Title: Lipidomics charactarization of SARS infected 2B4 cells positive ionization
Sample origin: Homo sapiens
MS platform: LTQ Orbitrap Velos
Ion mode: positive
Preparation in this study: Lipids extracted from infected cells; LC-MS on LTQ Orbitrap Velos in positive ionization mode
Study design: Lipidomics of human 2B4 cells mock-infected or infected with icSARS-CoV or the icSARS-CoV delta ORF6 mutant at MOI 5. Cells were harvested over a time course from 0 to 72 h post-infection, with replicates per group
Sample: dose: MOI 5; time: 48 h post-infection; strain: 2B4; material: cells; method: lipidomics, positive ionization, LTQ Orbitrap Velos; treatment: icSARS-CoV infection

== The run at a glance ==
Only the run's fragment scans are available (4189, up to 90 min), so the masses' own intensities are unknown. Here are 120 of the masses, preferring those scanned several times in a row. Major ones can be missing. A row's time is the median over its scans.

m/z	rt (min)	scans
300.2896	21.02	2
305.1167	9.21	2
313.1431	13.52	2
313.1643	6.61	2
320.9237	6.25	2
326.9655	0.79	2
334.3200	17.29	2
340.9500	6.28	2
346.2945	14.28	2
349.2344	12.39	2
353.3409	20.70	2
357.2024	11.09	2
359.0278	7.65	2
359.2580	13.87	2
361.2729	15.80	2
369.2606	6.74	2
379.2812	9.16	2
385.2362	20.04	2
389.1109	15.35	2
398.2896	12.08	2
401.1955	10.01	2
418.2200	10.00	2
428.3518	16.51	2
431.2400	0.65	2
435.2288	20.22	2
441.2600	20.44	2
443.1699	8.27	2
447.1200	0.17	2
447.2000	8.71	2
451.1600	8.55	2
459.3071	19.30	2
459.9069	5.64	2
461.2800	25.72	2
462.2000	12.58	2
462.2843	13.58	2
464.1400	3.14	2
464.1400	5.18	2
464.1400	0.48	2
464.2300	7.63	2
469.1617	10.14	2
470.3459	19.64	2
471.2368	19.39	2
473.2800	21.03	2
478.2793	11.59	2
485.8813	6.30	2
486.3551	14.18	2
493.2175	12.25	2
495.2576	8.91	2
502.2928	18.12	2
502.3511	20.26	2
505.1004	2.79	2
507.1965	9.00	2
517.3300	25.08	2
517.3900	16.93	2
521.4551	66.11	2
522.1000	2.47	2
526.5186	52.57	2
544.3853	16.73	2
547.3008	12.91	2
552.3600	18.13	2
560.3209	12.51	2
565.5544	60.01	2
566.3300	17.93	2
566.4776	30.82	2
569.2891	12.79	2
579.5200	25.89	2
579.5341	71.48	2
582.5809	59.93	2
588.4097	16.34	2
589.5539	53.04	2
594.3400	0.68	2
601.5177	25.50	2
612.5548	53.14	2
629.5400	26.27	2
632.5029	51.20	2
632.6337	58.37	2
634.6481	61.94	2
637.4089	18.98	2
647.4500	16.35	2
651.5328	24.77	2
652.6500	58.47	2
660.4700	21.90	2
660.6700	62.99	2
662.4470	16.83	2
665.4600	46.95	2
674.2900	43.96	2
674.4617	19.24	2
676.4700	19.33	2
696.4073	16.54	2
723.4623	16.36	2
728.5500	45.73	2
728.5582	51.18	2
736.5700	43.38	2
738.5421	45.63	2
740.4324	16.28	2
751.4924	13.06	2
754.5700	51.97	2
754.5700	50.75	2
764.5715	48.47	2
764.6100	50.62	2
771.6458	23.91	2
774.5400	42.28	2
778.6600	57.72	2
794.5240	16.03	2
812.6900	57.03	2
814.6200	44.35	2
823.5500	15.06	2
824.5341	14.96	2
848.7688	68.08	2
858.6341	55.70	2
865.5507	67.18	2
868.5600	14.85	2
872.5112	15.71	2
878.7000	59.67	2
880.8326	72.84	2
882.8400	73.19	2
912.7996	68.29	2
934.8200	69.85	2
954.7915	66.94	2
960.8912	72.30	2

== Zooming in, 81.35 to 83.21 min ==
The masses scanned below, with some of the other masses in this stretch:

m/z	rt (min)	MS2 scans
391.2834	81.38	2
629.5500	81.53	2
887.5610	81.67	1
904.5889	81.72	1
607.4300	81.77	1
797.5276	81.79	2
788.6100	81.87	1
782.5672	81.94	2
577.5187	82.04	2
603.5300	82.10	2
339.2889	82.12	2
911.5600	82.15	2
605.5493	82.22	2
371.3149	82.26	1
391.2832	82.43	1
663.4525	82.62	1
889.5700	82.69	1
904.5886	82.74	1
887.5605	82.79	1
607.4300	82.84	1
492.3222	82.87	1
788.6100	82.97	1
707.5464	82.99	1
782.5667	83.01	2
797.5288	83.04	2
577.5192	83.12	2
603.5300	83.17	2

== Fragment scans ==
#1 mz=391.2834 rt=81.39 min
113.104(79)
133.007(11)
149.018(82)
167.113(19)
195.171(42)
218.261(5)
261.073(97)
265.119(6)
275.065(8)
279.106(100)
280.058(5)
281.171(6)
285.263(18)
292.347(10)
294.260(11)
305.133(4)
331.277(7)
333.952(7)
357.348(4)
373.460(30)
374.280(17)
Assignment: Tentative composition C24H39O4+. Some main peaks are unassigned, so the spectrum may be mixed.

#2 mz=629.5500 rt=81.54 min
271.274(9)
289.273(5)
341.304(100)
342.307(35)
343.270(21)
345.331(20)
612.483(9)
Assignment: Tentative composition C41H73O4+.

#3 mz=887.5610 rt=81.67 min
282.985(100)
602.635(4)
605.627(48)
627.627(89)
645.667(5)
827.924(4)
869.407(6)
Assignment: Tentative composition C47H84O13P+. A better scan would help confirm this.

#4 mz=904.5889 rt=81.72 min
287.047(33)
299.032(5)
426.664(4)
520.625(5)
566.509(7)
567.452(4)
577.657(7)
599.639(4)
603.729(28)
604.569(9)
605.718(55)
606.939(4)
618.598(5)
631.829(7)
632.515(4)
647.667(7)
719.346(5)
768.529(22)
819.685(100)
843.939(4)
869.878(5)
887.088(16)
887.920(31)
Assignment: Tentative composition C47H87NO13P+. Some main peaks are unassigned, so the spectrum may be mixed.

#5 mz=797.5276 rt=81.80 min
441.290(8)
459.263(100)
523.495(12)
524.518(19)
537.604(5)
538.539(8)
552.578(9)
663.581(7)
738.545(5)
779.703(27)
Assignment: Tentative composition C42H79NaO10P+. A better scan would help confirm this.

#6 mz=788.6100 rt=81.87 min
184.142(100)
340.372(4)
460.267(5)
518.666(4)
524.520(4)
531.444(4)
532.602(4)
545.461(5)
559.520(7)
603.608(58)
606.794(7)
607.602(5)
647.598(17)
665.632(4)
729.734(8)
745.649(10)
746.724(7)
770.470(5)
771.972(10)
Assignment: Tentative composition C44H87NO8P+. A better scan would help confirm this.

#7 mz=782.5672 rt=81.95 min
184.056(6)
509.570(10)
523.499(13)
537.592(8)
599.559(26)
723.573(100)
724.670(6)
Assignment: Tentative composition C44H81NO8P+.

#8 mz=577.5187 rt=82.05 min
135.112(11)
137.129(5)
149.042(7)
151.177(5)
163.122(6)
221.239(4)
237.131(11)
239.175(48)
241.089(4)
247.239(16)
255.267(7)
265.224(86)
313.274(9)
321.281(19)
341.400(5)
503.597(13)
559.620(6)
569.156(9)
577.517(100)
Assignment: The ion is C37H69O4+. A better scan would help confirm this. Some main peaks are unassigned, so the spectrum may be mixed.

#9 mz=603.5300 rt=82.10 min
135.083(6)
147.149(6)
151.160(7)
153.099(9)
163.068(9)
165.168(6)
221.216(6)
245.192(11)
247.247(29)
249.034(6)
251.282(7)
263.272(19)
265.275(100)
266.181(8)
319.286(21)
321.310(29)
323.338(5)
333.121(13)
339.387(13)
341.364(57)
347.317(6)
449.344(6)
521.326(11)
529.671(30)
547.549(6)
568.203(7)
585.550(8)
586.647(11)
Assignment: The ion is C39H71O4+. A better scan would help confirm this. Some main peaks are unassigned, so the spectrum may be mixed.

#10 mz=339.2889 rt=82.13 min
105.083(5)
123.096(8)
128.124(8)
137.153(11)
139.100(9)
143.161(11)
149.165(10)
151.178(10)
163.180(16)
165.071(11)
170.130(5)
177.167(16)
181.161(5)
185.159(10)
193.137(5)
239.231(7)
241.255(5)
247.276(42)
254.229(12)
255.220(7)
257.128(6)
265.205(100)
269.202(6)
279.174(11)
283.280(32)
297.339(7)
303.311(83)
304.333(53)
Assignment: The ion is C21H39O3+. A better scan would help confirm this. Some main peaks are unassigned, so the spectrum may be mixed.

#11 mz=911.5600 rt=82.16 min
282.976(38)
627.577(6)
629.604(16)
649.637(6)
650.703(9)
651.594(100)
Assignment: Probably PI 40:6, C49H83O13P, as [M+H]+. A better scan would help confirm this. Estimated probability 0.71.

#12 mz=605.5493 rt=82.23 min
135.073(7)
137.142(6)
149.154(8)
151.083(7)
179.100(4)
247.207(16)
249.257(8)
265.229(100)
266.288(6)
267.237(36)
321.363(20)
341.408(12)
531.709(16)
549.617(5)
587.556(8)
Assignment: The ion is C39H73O4+. A better scan would help confirm this. Some main peaks are unassigned, so the spectrum may be mixed.

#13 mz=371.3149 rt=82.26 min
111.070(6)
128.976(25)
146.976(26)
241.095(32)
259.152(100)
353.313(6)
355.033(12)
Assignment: The ion is C22H43O4+. A better scan would help confirm this. Some main peaks are unassigned, so the spectrum may be mixed.

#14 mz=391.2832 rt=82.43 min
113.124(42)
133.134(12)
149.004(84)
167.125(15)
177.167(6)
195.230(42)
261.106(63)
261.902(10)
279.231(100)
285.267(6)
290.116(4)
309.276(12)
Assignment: Tentative composition C24H39O4+. Some main peaks are unassigned, so the spectrum may be mixed.

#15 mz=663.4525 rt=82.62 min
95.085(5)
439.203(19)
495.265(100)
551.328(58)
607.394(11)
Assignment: Likely Tris(2,4-di-tert-butylphenyl)phosphate, CC(C)(C)c1ccc(OP(=O)(Oc2ccc(C(C)(C)C)cc2C(C)(C)C)Oc2ccc(C(C)(C)C)cc2C(C)(C)C)c(C(C)(C)C)c1 or a close isomer (C42H63O4P, [M+H]+). Estimated probability 0.75.
Ranked candidates for C42H63O4P [M+H]+:
Tris(2,4-di-tert-butylphenyl)phosphate, CC(C)(C)c1ccc(OP(=O)(Oc2ccc(C(C)(C)C)cc2C(C)(C)C)Oc2ccc(C(C)(C)C)cc2C(C)(C)C)c(C(C)(C)C)c1 43%
tris(3,5-ditert-butylphenyl) phosphate, CC(C)(C)c1cc(OP(=O)(Oc2cc(C(C)(C)C)cc(C(C)(C)C)c2)Oc2cc(C(C)(C)C)cc(C(C)(C)C)c2)cc(C(C)(C)C)c1 4%
none of these 53%

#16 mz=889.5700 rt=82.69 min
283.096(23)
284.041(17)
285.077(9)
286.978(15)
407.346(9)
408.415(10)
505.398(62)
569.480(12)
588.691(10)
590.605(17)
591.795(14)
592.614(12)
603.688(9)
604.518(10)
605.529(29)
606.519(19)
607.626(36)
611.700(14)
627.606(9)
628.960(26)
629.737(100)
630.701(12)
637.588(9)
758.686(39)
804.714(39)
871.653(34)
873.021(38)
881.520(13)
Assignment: Tentative composition C47H84O13P+. What was isolated is the M+2 isotope of that ion.

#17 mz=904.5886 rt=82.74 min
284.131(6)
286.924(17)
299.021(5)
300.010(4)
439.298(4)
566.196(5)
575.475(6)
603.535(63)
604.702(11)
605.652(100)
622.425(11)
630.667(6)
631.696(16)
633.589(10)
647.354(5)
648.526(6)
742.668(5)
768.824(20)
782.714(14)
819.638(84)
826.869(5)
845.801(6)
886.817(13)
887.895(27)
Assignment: Tentative composition C47H87NO13P+. A better scan would help confirm this.

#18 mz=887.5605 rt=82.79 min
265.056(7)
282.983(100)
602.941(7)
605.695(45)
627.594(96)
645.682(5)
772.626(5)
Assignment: Tentative composition C47H84O13P+. A better scan would help confirm this.

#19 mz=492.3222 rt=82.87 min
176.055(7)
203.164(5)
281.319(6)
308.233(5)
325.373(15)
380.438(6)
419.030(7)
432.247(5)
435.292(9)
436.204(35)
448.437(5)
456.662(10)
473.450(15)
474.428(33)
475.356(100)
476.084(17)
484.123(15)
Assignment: Tentative composition C28H47NO4P+. Another ion of the same compound would help confirm this. Some main peaks are unassigned, so the spectrum may be mixed.

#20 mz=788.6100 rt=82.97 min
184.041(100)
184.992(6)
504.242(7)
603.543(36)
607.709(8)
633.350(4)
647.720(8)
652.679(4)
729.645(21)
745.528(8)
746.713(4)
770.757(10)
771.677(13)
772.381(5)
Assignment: Tentative composition C44H87NO8P+. A better scan would help confirm this.

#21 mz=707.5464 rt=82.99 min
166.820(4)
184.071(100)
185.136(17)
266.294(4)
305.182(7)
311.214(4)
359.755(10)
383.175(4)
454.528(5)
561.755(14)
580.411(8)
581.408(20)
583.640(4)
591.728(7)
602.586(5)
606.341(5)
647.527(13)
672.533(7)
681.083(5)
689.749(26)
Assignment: Tentative composition C41H76N2O5P+.

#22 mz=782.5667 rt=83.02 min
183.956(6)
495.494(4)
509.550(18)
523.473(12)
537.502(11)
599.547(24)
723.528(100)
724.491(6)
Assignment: Lipid PC 34:1 (C42H82NO8P, [M+Na]+); chains and positions are not fixed. A better scan would help confirm this. Estimated probability 0.90.

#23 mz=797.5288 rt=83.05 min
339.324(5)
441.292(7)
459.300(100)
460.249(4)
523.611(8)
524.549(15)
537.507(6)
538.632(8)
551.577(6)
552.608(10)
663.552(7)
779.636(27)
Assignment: Ion C42H79NaO10P+, likely [M+Na]+ of C42H79O10P; structure open. A better scan would help confirm this. Estimated probability 0.74.

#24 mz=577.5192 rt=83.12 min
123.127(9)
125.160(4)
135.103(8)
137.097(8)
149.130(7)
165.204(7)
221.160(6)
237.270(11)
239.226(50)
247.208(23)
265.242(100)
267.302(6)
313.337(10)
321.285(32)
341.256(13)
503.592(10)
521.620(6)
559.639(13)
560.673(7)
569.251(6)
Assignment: The ion is C37H69O4+. A better scan would help confirm this. Some main peaks are unassigned, so the spectrum may be mixed.

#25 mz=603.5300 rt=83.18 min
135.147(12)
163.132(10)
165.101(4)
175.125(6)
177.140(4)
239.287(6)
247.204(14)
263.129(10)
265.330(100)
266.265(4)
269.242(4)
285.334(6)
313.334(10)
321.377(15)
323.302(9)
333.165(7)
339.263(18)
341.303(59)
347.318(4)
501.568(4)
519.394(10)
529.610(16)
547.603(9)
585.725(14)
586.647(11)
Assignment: The ion is C39H71O4+. A better scan would help confirm this. Some main peaks are unassigned, so the spectrum may be mixed.

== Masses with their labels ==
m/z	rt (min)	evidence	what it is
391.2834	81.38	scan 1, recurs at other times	tentatively C24H39O4+ (the spectrum may be mixed) (perhaps background, or a peak's tail)
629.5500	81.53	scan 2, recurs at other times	tentatively C41H73O4+ (perhaps background, or a peak's tail)
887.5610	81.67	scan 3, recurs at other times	tentatively C47H84O13P+ (perhaps background, or a peak's tail)
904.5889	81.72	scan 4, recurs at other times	tentatively C47H87NO13P+ (the spectrum may be mixed) (perhaps background, or a peak's tail)
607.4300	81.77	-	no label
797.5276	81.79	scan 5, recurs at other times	tentatively C42H79NaO10P+ (perhaps background, or a peak's tail)
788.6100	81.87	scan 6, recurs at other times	tentatively C44H87NO8P+ (perhaps background, or a peak's tail)
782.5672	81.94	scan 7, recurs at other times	tentatively C44H81NO8P+ (perhaps background, or a peak's tail)
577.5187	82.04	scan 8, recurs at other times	probably C37H69O4+ (the spectrum may be mixed) (perhaps background, or a peak's tail)
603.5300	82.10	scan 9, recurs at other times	probably C39H71O4+ (the spectrum may be mixed) (perhaps background, or a peak's tail)
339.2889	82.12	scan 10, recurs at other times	probably C21H39O3+ (the spectrum may be mixed) (perhaps background, or a peak's tail)
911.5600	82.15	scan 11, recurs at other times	likely PI 40:6, C49H83O13P [M+H]+ (perhaps background, or a peak's tail)
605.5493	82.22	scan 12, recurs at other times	probably C39H73O4+ (the spectrum may be mixed) (perhaps background, or a peak's tail)
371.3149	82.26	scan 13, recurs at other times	probably C22H43O4+ (the spectrum may be mixed) (perhaps background, or a peak's tail)
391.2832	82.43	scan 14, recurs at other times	tentatively C24H39O4+ (the spectrum may be mixed) (perhaps background, or a peak's tail)
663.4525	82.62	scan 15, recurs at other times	likely Tris(2,4-di-tert-butylphenyl)phosphate or an isomer, C42H63O4P [M+H]+, usually a lab contaminant (perhaps background, or a peak's tail)
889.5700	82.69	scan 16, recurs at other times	perhaps an isotope peak of C47H84O13P+ (perhaps background, or a peak's tail)
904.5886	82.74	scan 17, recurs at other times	tentatively C47H87NO13P+ (perhaps background, or a peak's tail)
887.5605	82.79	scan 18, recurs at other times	tentatively C47H84O13P+ (perhaps background, or a peak's tail)
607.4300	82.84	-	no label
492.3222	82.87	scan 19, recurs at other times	tentatively C28H47NO4P+ (the spectrum may be mixed) (perhaps background, or a peak's tail)
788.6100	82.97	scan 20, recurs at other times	tentatively C44H87NO8P+ (perhaps background, or a peak's tail)
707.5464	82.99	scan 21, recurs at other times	tentatively C41H76N2O5P+ (perhaps background, or a peak's tail)
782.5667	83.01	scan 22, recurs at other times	likely PC 34:1, C42H82NO8P [M+Na]+ (perhaps background, or a peak's tail)
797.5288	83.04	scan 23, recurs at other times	probably C42H79O10P [M+Na]+ (perhaps background, or a peak's tail)
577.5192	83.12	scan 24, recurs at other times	probably C37H69O4+ (the spectrum may be mixed) (perhaps background, or a peak's tail)
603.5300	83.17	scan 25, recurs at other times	probably C39H71O4+ (the spectrum may be mixed) (perhaps background, or a peak's tail)